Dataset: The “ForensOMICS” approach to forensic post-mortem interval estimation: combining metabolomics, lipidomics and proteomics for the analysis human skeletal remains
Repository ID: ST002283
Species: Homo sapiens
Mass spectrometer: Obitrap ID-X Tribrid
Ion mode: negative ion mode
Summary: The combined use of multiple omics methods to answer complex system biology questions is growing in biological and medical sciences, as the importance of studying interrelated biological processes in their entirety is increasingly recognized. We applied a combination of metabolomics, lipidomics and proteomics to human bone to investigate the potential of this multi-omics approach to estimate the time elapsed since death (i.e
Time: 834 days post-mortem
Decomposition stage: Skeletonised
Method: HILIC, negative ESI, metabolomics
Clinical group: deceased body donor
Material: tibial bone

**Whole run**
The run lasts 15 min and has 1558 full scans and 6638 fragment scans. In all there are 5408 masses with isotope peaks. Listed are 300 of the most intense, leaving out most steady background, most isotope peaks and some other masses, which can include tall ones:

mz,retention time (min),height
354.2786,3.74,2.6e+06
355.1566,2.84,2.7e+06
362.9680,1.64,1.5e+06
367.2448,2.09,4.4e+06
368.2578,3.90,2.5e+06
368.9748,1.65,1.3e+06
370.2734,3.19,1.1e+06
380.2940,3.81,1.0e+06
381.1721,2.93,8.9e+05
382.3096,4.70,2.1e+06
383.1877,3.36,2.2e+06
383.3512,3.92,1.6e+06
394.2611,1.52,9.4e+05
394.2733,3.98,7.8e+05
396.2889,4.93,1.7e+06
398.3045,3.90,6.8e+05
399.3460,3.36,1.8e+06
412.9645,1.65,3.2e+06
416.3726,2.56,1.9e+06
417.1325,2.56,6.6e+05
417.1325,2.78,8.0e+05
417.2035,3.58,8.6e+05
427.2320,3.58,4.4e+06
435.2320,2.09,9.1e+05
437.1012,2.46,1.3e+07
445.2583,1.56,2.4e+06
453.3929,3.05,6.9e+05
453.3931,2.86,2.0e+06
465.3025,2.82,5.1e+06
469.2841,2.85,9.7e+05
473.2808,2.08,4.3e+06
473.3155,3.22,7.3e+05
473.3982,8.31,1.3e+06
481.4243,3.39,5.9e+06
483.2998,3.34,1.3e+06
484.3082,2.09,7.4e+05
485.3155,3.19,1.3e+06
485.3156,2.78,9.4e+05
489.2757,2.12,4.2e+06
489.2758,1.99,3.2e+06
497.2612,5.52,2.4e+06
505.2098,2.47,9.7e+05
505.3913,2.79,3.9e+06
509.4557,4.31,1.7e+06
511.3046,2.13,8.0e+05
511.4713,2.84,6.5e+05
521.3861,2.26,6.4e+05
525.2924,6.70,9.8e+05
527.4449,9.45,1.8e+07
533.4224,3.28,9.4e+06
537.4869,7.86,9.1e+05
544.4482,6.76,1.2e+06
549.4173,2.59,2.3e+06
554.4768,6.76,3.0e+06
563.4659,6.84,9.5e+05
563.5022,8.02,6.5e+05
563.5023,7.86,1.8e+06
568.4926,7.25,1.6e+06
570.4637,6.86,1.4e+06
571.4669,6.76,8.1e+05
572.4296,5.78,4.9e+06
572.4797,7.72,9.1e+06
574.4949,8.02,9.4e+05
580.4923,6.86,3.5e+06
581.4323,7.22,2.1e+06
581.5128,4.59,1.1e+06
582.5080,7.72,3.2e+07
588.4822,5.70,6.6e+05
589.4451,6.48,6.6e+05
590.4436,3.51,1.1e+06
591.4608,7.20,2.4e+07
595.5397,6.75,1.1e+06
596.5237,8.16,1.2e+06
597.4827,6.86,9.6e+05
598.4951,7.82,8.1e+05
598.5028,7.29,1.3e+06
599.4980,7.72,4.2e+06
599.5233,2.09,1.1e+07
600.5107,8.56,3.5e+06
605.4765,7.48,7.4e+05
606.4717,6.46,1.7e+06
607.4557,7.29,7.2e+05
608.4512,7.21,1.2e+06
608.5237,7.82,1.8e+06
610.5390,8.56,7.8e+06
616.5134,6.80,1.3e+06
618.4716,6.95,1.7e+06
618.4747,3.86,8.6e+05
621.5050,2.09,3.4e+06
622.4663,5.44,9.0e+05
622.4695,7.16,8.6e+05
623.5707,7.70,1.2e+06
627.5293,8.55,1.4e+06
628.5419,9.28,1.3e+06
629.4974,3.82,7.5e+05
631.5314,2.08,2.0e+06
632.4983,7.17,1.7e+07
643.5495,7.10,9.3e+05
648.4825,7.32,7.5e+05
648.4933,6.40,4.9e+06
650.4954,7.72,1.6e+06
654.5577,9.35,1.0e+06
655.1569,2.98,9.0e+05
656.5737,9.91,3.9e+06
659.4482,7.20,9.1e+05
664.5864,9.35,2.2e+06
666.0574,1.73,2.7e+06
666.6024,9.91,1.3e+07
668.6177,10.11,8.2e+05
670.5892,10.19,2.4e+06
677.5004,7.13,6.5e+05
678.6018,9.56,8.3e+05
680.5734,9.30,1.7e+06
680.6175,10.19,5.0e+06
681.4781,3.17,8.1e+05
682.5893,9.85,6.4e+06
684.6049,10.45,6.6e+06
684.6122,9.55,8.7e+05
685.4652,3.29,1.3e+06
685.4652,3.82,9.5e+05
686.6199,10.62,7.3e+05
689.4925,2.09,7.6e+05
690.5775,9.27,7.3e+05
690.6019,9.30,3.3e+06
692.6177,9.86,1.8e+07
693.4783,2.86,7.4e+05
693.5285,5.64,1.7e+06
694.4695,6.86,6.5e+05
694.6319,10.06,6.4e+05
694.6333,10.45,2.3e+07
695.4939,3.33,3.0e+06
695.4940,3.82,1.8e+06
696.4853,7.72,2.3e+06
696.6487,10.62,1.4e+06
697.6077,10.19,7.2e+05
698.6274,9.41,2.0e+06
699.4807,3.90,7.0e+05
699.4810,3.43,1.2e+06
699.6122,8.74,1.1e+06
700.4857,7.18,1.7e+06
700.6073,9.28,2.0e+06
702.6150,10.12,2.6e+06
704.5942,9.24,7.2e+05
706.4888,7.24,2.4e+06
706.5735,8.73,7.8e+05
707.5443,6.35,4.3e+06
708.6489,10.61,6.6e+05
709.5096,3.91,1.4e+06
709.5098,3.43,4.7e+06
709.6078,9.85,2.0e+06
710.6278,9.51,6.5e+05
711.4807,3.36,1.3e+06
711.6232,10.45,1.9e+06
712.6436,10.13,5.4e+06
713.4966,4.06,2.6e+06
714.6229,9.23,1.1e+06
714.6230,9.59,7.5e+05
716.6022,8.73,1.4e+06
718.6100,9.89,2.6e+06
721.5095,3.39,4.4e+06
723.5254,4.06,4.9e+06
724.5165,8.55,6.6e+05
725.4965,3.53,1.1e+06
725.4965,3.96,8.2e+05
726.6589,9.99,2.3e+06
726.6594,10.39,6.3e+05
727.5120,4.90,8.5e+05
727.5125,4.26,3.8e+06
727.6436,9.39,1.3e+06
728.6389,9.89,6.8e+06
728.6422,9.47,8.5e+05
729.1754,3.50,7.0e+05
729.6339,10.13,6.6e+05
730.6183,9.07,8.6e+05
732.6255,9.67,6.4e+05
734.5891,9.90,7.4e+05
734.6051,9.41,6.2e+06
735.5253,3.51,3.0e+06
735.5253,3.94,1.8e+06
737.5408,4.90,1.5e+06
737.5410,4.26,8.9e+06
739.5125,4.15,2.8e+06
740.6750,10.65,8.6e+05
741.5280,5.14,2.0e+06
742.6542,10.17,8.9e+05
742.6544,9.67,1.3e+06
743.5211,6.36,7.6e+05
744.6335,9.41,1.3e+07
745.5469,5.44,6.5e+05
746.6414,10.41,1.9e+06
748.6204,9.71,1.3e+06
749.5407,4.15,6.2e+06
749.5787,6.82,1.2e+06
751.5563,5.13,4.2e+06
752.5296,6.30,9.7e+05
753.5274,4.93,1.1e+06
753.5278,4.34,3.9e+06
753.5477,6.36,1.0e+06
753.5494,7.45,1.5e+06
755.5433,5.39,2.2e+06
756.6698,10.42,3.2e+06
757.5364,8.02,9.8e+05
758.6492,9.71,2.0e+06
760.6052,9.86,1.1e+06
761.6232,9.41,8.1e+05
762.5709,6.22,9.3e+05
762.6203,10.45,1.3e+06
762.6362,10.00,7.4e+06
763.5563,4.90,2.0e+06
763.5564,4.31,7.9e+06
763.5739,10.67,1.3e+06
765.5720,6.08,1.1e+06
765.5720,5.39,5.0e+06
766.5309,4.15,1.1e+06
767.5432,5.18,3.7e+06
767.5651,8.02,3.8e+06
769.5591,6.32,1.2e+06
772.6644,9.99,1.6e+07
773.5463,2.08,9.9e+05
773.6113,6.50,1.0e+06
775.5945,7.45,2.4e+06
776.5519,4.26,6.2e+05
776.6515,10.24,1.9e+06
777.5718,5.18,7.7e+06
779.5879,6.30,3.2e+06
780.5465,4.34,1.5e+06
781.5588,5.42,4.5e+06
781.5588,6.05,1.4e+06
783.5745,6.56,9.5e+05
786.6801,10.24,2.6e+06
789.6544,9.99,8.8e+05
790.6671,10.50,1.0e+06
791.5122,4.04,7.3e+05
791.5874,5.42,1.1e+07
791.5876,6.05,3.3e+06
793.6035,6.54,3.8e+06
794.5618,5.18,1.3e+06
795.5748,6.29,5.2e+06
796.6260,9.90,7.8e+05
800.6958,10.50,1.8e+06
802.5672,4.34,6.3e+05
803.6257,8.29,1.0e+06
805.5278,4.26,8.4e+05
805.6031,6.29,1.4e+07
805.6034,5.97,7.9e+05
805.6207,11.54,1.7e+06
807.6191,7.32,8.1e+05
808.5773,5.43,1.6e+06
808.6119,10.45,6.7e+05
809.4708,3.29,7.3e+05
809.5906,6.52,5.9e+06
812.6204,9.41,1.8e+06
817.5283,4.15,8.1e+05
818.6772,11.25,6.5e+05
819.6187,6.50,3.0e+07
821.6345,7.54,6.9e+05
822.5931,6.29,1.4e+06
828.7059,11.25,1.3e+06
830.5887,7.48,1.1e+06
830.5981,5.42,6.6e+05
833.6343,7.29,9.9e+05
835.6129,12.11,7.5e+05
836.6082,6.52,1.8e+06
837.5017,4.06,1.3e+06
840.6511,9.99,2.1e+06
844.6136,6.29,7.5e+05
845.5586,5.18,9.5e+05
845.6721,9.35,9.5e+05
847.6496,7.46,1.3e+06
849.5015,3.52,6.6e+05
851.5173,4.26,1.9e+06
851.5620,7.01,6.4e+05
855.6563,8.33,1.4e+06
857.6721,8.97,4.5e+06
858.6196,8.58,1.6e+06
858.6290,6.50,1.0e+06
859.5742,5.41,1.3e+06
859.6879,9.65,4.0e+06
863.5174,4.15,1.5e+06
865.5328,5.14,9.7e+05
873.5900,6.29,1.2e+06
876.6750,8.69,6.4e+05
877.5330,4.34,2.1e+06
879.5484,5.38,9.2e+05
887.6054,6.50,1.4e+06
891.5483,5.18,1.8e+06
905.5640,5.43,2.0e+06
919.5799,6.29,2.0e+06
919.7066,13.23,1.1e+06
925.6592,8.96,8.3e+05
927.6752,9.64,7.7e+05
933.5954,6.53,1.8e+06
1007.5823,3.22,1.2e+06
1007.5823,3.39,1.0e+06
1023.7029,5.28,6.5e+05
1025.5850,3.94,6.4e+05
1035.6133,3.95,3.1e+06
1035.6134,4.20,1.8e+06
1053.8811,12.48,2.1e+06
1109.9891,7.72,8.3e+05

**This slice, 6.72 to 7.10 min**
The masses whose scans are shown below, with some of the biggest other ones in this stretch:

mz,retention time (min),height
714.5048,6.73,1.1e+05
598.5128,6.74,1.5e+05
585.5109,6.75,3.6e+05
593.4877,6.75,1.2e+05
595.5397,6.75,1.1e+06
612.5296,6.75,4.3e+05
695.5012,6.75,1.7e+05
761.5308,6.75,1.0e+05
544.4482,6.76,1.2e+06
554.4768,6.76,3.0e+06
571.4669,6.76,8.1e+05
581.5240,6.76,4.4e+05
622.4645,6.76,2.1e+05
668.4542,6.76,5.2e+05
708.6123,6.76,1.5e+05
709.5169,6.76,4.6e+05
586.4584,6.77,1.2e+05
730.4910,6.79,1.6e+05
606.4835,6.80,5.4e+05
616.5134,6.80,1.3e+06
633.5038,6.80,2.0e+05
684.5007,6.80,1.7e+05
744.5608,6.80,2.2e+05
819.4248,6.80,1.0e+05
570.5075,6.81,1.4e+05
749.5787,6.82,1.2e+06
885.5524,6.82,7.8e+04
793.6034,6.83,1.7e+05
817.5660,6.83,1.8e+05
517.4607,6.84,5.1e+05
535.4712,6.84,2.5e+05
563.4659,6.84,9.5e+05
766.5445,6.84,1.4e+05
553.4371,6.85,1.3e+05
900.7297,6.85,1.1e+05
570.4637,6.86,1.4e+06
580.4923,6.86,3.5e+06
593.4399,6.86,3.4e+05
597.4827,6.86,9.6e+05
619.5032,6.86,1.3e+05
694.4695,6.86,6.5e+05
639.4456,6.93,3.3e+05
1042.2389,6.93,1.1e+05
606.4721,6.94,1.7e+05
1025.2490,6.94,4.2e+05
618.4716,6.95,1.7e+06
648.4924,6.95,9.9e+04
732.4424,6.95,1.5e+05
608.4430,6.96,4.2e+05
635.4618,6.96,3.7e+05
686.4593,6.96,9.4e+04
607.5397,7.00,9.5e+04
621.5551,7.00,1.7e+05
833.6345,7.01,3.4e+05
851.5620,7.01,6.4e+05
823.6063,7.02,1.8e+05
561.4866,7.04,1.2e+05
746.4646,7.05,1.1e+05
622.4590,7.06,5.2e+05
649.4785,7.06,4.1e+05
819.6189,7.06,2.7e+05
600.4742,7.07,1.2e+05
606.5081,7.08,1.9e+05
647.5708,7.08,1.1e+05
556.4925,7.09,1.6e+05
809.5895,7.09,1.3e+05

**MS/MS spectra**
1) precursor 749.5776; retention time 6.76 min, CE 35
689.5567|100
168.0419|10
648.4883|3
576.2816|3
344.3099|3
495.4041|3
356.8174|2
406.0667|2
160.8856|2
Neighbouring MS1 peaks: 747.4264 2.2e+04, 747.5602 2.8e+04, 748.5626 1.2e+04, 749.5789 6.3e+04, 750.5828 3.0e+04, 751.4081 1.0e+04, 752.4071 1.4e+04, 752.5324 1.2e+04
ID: Lipid: SM 34:0;O2 (C39H81N2O6P, [M+HCOO]-).
Assigned peaks:
- 689.5567 C38H78N2O6P- (C2H4O2 lost)
- 168.0419 C4H11NO4P-

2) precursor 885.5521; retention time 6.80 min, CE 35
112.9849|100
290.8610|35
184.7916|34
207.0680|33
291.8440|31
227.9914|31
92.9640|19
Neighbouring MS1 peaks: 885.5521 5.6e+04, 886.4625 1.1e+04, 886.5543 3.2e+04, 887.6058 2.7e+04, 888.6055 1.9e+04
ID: Best ion formula, uncertain: C47H82O13P-. This scan alone may not settle the call. Much of the strong signal is not assigned to this ion.

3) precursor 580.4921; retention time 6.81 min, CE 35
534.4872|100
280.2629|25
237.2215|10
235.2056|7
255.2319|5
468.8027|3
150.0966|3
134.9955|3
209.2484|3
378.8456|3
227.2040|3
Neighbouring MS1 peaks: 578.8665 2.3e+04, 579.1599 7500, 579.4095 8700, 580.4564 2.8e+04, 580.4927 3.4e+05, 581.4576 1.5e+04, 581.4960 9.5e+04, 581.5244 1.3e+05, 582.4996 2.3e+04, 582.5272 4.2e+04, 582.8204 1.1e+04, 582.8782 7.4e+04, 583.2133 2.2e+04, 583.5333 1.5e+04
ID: The ion is C35H66NO5-. (p = 1.00). Class: Fatty Acyls.
Assigned peaks:
- 534.4872 C34H64NO3- (CH2O2 lost)
- 280.2629 C18H34NO-
- 255.2319 C16H31O2-
- 237.2215 C16H29O-
- 235.2056 C16H27O-

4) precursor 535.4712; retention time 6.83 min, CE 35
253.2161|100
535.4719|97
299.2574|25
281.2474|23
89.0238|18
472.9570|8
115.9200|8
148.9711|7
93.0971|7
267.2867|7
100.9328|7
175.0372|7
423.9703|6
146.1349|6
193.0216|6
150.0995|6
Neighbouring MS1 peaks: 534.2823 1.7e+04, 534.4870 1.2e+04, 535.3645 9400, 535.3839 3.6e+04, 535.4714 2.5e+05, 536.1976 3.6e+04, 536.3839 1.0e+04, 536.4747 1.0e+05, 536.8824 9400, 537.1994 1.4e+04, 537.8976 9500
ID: Best ion formula, uncertain: C34H63O4-. This scan alone may not settle the call. (p = 0.73).
Assigned peaks:
- 535.4719 C34H63O4- (precursor)
- 299.2574 C18H35O3-
- 281.2474 C18H33O2-
- 253.2161 C16H29O2-
- 89.0238 C3H5O3-

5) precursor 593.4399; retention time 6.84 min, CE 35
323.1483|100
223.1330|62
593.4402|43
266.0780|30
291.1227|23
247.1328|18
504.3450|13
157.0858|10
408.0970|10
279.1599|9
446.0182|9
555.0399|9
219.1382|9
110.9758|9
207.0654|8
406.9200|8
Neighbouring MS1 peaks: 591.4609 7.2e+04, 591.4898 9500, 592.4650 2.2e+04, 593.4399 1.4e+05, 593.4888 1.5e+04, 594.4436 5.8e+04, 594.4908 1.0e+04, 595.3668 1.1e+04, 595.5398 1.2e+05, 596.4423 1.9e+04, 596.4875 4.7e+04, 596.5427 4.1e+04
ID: Ion C35H61O7-, likely [M-H]- of C35H62O7; structure open. (p = 0.72).
Assigned peaks:
- 593.4402 C35H61O7- (precursor)
- 323.1483 C17H23O6-
- 291.1227 C16H19O5-
- 279.1599 C16H23O4-
- 247.1328 C15H19O3-
- 223.1330 C13H19O3-
- 219.1382 C14H19O2-
- 207.0654 C11H11O4-
- 157.0858 C8H13O3-

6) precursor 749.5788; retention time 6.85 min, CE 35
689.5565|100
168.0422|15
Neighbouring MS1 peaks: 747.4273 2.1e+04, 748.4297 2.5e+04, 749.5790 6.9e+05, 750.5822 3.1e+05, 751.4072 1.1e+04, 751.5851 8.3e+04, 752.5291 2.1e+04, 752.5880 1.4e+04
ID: The ion is C40H82N2O8P-. (p = 0.93).
Assigned peaks:
- 689.5565 C38H78N2O6P- (C2H4O2 lost)
- 168.0422 C4H11NO4P-

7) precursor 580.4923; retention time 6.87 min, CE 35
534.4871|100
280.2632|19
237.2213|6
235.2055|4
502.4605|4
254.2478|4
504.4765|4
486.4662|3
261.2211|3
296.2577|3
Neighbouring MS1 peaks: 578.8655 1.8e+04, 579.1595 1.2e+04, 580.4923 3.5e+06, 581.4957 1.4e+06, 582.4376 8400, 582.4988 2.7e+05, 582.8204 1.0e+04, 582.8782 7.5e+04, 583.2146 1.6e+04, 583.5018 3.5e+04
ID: The ion is C35H66NO5-. (p = 1.00). Class: Fatty Acyls.
Assigned peaks:
- 534.4871 C34H64NO3- (CH2O2 lost)
- 280.2632 C18H34NO-
- 237.2213 C16H29O-
- 235.2055 C16H27O-

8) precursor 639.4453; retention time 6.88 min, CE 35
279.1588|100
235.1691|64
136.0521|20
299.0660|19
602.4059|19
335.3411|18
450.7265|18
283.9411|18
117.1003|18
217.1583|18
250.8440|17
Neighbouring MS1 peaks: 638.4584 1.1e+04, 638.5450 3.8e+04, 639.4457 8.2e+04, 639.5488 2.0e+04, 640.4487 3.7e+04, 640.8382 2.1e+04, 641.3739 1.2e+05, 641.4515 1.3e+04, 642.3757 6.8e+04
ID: Best ion formula, uncertain: C36H63O9-. This scan alone may not settle the call. (p = 0.79).
Assigned peaks:
- 279.1588 C16H23O4-
- 235.1691 C15H23O2-
- 217.1583 C15H21O-

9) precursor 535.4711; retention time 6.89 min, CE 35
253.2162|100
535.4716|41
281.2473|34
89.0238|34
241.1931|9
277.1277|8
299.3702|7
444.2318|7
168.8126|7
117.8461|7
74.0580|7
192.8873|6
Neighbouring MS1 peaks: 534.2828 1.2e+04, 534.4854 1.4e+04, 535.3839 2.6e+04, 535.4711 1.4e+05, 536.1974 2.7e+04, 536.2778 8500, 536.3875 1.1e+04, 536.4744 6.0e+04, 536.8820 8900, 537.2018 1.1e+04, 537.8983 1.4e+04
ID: The ion is C34H63O4-. (p = 0.99). Class: Fatty Acyls.
Assigned peaks:
- 535.4716 C34H63O4- (precursor)
- 281.2473 C18H33O2-
- 253.2162 C16H29O2-
- 241.1931 C18H25-
- 89.0238 C3H5O3-

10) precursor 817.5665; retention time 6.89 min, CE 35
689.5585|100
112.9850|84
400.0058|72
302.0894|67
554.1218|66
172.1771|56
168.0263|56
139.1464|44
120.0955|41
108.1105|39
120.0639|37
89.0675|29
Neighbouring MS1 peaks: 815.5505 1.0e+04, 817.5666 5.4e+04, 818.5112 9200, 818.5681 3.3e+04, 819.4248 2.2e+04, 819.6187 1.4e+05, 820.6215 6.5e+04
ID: Elutes with scan 1, and the two masses fit one molecule, C39H81N2O6P, as [M+HCOO]- there and [M+HCOO+HCOONa]- here. That would make the ion C41H83N2NaO10P-.

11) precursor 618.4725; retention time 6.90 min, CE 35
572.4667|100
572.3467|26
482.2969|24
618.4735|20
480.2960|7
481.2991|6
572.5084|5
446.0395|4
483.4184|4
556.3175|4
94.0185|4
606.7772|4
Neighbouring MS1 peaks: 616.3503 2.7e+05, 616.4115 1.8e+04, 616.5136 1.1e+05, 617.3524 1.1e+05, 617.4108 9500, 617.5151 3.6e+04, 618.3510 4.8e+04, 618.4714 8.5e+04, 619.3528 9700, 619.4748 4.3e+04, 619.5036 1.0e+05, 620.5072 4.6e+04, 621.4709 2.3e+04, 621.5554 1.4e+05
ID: The ion is C37H64NO6-. (p = 0.96).
Assigned peaks:
- 618.4735 C37H64NO6- (precursor)
- 572.4667 C36H62NO4- (CH2O2 lost)
- 483.4184 C33H55O2-

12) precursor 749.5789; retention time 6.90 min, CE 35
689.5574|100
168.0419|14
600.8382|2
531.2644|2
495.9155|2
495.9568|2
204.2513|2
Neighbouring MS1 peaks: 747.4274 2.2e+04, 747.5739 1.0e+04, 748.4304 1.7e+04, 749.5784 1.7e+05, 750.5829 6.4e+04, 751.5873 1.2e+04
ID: Level 3: SM 34:0;O2 | C39H81N2O6P | [M+HCOO]-.
Assigned peaks:
- 689.5574 C38H78N2O6P- (C2H4O2 lost)
- 168.0419 C4H11NO4P-

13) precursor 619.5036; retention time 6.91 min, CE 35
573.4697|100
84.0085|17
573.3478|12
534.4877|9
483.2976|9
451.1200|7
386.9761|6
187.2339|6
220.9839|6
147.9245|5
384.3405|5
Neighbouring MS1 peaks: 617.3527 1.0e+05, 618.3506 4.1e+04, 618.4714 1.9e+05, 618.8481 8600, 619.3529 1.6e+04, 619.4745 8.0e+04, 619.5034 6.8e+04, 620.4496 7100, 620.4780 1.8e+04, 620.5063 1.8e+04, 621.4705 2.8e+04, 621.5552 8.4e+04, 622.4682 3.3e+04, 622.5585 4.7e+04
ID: Ranked ion formulas (unconfirmed): C37H67N2O5- 0.18. The spectrum may be mixed.

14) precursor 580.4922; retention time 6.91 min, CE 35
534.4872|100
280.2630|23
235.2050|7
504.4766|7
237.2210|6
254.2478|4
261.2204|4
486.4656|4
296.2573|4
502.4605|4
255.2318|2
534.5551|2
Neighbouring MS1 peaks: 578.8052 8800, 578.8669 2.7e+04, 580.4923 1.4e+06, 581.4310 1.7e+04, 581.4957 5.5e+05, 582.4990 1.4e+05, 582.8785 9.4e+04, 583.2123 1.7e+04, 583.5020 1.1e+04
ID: The ion is C35H66NO5-. (p = 1.00). Class: Fatty Acyls.
Assigned peaks:
- 534.4872 C34H64NO3- (CH2O2 lost)
- 504.4766 C33H62NO2- (C2H4O3 lost)
- 280.2630 C18H34NO-
- 254.2478 C16H32NO-
- 237.2210 C16H29O-
- 235.2050 C16H27O-

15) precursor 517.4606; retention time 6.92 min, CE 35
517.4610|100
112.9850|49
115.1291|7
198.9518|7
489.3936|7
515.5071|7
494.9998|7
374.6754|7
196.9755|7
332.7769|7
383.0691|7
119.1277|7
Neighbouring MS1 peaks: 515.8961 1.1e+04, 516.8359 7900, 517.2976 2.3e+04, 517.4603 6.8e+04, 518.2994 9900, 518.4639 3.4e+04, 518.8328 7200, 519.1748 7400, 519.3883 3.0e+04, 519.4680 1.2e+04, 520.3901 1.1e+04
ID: The ion is C34H61O3-. Another ion of the same compound would help confirm this.

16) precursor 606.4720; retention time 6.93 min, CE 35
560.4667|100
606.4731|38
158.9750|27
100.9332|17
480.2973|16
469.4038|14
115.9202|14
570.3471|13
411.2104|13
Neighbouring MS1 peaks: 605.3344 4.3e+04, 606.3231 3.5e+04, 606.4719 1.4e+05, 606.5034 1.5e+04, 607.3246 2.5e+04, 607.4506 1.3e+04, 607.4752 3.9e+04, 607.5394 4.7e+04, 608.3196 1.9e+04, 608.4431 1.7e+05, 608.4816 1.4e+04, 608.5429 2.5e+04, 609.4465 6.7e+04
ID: Best ion formula, uncertain: C34H65NNaO6-. Another ion of the same compound would help confirm this. (p = 0.79).
Assigned peaks:
- 606.4731 C34H65NNaO6- (precursor)
- 560.4667 C33H63NNaO4- (CH2O2 lost)

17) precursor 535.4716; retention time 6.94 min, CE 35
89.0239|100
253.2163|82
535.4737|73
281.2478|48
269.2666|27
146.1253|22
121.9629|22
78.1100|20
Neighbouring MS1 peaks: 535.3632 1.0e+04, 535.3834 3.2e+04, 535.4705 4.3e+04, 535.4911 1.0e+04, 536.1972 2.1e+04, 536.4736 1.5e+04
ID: Best ion formula, uncertain: C34H63O4-. (p = 0.69) The spectrum may be mixed.
Assigned peaks:
- 535.4737 C34H63O4- (precursor)
- 281.2478 C18H33O2-
- 253.2163 C16H29O2-
- 89.0239 C3H5O3-

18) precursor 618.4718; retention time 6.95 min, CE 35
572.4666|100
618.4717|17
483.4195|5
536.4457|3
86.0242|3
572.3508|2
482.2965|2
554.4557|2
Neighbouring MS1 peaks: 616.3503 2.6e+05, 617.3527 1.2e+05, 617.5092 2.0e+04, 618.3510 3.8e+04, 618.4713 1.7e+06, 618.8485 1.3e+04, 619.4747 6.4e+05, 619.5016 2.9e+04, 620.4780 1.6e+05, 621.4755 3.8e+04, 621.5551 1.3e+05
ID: The ion is C37H64NO6-. (p = 0.96).
Assigned peaks:
- 618.4717 C37H64NO6- (precursor)
- 572.4666 C36H62NO4- (CH2O2 lost)
- 483.4195 C33H55O2-

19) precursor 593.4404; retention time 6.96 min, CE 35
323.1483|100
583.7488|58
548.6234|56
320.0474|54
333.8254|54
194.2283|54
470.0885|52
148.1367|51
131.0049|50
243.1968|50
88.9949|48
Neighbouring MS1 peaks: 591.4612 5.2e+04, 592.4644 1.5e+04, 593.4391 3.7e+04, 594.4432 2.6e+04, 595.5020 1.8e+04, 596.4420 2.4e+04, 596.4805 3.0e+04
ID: Best ion formula, uncertain: C35H61O7-. This scan alone may not settle the call. Much of the strong signal is not assigned to this ion.

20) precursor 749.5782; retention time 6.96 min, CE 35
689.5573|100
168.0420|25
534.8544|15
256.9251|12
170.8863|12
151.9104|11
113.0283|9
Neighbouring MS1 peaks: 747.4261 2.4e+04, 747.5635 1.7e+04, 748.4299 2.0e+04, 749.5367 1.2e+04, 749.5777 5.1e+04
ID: SM 34:0;O2, C39H81N2O6P, [M+HCOO]-; sphingomyelin by its class-specific fragments.
Assigned peaks:
- 689.5573 C38H78N2O6P- (C2H4O2 lost)
- 168.0420 C4H11NO4P-

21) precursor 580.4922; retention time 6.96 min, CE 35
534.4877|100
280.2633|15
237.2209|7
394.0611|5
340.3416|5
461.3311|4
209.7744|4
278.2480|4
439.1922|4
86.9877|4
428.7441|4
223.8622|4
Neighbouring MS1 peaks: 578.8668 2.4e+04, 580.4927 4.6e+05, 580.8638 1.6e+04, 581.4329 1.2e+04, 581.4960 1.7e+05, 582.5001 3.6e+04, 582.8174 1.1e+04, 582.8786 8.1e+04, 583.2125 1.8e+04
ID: The ion is C35H66NO5-. (p = 1.00). Class: Fatty Acyls.
Assigned peaks:
- 534.4877 C34H64NO3- (CH2O2 lost)
- 280.2633 C18H34NO-
- 278.2480 C18H32NO-
- 237.2209 C16H29O-

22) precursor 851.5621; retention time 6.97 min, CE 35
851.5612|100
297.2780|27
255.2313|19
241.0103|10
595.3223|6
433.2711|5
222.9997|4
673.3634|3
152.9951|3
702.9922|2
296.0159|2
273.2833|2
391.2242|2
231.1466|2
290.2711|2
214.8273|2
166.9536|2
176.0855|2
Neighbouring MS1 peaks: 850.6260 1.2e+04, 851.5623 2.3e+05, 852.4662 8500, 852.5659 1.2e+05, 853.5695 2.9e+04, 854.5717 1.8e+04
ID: phosphatidylinositol; PI 16:0_19:0; C44H85O13P; [M-H]-. The spectrum gives chain length, not branching or attachment site.
Assigned peaks:
- 851.5612 C44H84O13P- (precursor)
- 595.3223 C28H52O11P-
- 297.2780 C19H37O2-
- 255.2313 C16H31O2-
- 241.0103 C6H10O8P-
- 222.9997 C6H8O7P-
- 152.9951 C3H6O5P-

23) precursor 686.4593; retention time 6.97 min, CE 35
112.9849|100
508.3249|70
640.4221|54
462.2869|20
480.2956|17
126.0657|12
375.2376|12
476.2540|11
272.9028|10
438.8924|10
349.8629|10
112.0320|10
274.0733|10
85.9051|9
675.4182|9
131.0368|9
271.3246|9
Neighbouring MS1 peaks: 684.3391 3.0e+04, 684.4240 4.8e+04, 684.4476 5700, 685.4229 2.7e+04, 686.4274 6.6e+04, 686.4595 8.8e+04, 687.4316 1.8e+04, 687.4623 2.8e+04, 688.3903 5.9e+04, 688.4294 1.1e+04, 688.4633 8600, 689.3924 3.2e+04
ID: Appears at about the same time as scan 11, and together they fit one molecule, C36H63NO4, as [M+HCOO]- there and [M+HCOO+HCOONa]- here. The ion is then C38H65NNaO8-.
Assigned peaks:
- 640.4221 C36H59NNaO7- (C2H6O lost)
- 462.2869 C26H40NO6-
- 274.0733 C14H12NO5-
- 112.9849 C2H2NaO4-

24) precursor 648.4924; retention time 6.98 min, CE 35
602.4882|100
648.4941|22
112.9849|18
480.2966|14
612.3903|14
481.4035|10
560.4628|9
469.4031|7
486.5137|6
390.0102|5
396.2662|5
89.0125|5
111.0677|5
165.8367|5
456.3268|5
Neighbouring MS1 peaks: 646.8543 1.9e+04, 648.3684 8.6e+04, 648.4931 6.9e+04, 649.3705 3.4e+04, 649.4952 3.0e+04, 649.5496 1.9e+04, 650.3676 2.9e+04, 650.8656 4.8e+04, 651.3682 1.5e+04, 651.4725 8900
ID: The ion is C37H66N3O6-. (p = 0.99). Class: Prenol lipids.
Assigned peaks:
- 648.4941 C37H66N3O6- (precursor)
- 602.4882 C36H64N3O4- (CH2O2 lost)
- 456.3268 C25H46NO6-

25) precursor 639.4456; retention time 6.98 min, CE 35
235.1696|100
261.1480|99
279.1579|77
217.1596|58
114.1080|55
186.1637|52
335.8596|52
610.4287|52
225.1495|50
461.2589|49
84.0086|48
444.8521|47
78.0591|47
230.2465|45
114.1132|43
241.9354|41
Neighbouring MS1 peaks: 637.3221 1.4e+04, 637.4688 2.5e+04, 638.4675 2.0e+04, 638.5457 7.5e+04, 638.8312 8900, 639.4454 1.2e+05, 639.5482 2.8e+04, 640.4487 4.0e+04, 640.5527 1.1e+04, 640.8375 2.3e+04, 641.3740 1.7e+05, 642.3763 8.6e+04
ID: Best ion formula, uncertain: C36H63O9-. This scan alone may not settle the call. Much of the strong signal is not assigned to this ion.

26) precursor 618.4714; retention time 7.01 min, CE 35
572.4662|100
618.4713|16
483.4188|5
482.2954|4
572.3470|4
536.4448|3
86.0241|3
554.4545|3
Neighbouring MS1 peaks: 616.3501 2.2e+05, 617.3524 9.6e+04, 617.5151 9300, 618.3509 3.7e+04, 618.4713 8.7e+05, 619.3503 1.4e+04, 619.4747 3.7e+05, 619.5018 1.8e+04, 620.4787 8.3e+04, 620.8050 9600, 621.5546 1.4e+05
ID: The ion is C37H64NO6-. (p = 0.96).
Assigned peaks:
- 618.4713 C37H64NO6- (precursor)
- 572.4662 C36H62NO4- (CH2O2 lost)
- 483.4188 C33H55O2-

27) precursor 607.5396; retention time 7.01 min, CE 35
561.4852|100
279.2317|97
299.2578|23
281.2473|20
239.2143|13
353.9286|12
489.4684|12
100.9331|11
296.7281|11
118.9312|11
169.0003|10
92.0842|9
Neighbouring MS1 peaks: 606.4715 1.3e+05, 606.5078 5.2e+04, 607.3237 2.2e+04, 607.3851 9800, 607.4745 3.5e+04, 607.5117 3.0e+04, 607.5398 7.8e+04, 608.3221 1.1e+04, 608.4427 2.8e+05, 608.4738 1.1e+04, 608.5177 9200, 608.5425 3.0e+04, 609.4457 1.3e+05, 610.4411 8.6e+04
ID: Ranked ion formulas (unconfirmed): C37H71N2O4- 0.62. Under C37H71N2O4-: assigned product ions: 561.4852 C36H65O4-, 489.4684 C33H61O2-, 299.2578 C18H35O3-, 281.2473 C18H33O2-, 279.2317 C18H31O2-, 239.2143 C14H27N2O-. The spectrum may be mixed.

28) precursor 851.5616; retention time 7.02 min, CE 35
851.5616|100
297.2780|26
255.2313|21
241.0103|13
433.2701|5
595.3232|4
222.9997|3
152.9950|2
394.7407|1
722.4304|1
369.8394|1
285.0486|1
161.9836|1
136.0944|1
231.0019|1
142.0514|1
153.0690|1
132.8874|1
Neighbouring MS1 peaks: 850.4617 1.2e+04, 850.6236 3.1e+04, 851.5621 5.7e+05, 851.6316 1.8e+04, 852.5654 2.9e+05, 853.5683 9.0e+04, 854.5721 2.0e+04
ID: phosphatidylinositol; PI 16:0_19:0; C44H85O13P; [M-H]-.
Assigned peaks:
- 851.5616 C44H84O13P- (precursor)
- 595.3232 C28H52O11P-
- 297.2780 C19H37O2-
- 255.2313 C16H31O2-
- 241.0103 C6H10O8P-
- 222.9997 C6H8O7P-
- 152.9950 C3H6O5P-

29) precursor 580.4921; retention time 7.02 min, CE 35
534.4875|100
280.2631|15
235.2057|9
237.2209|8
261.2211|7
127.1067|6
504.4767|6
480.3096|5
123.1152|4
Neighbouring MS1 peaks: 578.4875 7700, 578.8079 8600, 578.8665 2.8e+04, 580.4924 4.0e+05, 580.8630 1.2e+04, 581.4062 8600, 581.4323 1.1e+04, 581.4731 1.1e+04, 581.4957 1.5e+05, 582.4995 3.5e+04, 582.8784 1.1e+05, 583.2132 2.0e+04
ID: The ion is C35H66NO5-. (p = 1.00). Class: Fatty Acyls.
Assigned peaks:
- 534.4875 C34H64NO3- (CH2O2 lost)
- 504.4767 C33H62NO2- (C2H4O3 lost)
- 280.2631 C18H34NO-
- 261.2211 C18H29O-
- 237.2209 C16H29O-
- 235.2057 C16H27O-

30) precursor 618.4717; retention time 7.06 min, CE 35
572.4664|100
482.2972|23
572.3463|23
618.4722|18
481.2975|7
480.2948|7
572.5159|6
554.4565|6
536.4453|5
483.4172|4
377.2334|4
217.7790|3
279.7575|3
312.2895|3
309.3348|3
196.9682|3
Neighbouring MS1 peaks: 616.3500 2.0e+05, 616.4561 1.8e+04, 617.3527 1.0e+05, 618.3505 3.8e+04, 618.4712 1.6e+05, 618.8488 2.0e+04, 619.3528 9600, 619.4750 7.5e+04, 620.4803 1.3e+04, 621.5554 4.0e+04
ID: The ion is C37H64NO6-. (p = 0.96).
Assigned peaks:
- 618.4722 C37H64NO6- (precursor)
- 572.4664 C36H62NO4- (CH2O2 lost)
- 554.4565 C36H60NO3- (CH2O2 + H2O lost)
- 536.4453 C36H58NO2-
- 483.4172 C33H55O2-

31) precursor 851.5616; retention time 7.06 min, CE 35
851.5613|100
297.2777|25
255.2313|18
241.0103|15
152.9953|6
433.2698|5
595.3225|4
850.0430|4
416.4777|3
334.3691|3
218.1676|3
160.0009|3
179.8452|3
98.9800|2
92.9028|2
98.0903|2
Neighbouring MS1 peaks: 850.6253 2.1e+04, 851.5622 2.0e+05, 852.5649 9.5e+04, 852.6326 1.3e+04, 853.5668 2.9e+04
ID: Fragments are those of a phosphatidylinositol. Mass fits PI 16:0_19:0, C44H85O13P, as [M-H]-.
Assigned peaks:
- 851.5613 C44H84O13P- (precursor)
- 595.3225 C28H52O11P-
- 297.2777 C19H37O2-
- 255.2313 C16H31O2-
- 241.0103 C6H10O8P-
- 152.9953 C3H6O5P-

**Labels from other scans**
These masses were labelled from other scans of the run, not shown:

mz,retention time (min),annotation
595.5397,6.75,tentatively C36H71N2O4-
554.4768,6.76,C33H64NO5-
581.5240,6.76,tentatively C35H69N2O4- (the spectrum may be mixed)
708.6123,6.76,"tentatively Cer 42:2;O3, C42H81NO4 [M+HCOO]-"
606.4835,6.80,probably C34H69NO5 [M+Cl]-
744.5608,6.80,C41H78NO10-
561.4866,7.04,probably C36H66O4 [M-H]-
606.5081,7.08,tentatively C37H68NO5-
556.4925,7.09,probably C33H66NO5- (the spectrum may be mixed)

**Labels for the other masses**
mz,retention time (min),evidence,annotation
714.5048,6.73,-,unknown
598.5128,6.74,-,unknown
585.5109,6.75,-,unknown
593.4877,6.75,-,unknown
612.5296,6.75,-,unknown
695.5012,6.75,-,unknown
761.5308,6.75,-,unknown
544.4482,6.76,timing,probably [M+Cl]- of the molecule that gives 554.4768 (C32H63NO3)
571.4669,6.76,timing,probably [M+NO3]- of the molecule that gives 554.4768 (C32H63NO3)
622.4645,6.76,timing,probably [M+HCOO+HCOONa]- of the molecule that gives 554.4768 (C32H63NO3)
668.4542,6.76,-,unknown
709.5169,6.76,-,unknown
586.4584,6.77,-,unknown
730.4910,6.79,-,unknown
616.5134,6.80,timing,probably [M+HCOO]- of the molecule that gives 606.4835 (C34H69NO5)
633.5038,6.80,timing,probably [M+NO3]- of the molecule that gives 606.4835 (C34H69NO5)
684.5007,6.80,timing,probably [M+CF3COO]- of the molecule that gives 606.4835 (C34H69NO5)
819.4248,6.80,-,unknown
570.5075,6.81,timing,probably [M-H]- of the molecule that gives 606.4835 (C34H69NO5)
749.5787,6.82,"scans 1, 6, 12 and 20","SM 34:0;O2, C39H81N2O6P [M+HCOO]-"
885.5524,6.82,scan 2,tentatively C47H82O13P- (the spectrum may be mixed)
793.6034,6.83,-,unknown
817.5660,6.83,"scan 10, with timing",probably [M+HCOO+HCOONa]- of the molecule that gives 749.5787 (SM 34:0;O2)
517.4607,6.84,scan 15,probably C34H61O3-
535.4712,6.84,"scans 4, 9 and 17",tentatively C34H63O4-
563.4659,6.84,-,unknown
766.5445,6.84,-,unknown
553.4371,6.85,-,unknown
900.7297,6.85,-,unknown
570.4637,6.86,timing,probably [M+Cl]- of the molecule that gives 580.4923 (C34H65NO3)
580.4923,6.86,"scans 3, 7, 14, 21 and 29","C35H66NO5-, which with 570.4637 and 597.4827 fits [M+HCOO]- of C34H65NO3"
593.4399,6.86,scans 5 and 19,probably C35H62O7 [M-H]-
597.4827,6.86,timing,probably [M+NO3]- of the molecule that gives 580.4923 (C34H65NO3)
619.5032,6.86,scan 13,unknown
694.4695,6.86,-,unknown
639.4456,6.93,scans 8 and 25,tentatively C36H63O9-
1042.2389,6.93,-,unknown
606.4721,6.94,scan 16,tentatively C34H65NNaO6-
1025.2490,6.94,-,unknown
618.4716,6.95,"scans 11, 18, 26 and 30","C37H64NO6-, which with 608.4430, 635.4618 and 686.4593 fits [M+HCOO]- of C36H63NO4"
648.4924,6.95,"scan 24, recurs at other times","C37H66N3O6- (perhaps background, or a peak's tail)"
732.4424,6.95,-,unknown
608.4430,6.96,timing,probably [M+Cl]- of the molecule that gives 618.4716 (C36H63NO4)
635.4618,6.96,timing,probably [M+NO3]- of the molecule that gives 618.4716 (C36H63NO4)
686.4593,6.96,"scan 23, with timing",probably [M+HCOO+HCOONa]- of the molecule that gives 618.4716 (C36H63NO4)
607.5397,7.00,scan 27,unknown
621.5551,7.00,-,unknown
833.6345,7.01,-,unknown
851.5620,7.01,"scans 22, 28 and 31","PI 16:0_19:0, C44H85O13P [M-H]-"
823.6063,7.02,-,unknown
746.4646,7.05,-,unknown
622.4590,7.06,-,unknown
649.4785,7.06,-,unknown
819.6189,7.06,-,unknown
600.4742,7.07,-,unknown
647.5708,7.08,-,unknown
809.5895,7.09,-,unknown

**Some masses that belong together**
- At 6.76 min, 4 masses probably come from one molecule, C32H63NO3: 554.4768 [M+HCOO]-, 544.4482 [M+Cl]-, 571.4669 [M+NO3]- and 622.4645 [M+HCOO+HCOONa]-.
- At 6.80 min, 5 masses probably come from one molecule, C34H69NO5: 606.4835 [M+Cl]-, 570.5075 [M-H]-, 616.5134 [M+HCOO]-, 633.5038 [M+NO3]- and 684.5007 [M+CF3COO]-.
- At 6.82 min, 2 masses probably come from one molecule, SM 34:0;O2 (C39H81N2O6P): 749.5787 [M+HCOO]- and 817.5660 [M+HCOO+HCOONa]-.
- At 6.86 min, 3 masses probably come from one molecule, C34H65NO3: 580.4923 [M+HCOO]-, 570.4637 [M+Cl]- and 597.4827 [M+NO3]-.
- At 6.95 min, 4 masses probably come from one molecule, C36H63NO4: 618.4716 [M+HCOO]-, 608.4430 [M+Cl]-, 635.4618 [M+NO3]- and 686.4593 [M+HCOO+HCOONa]-.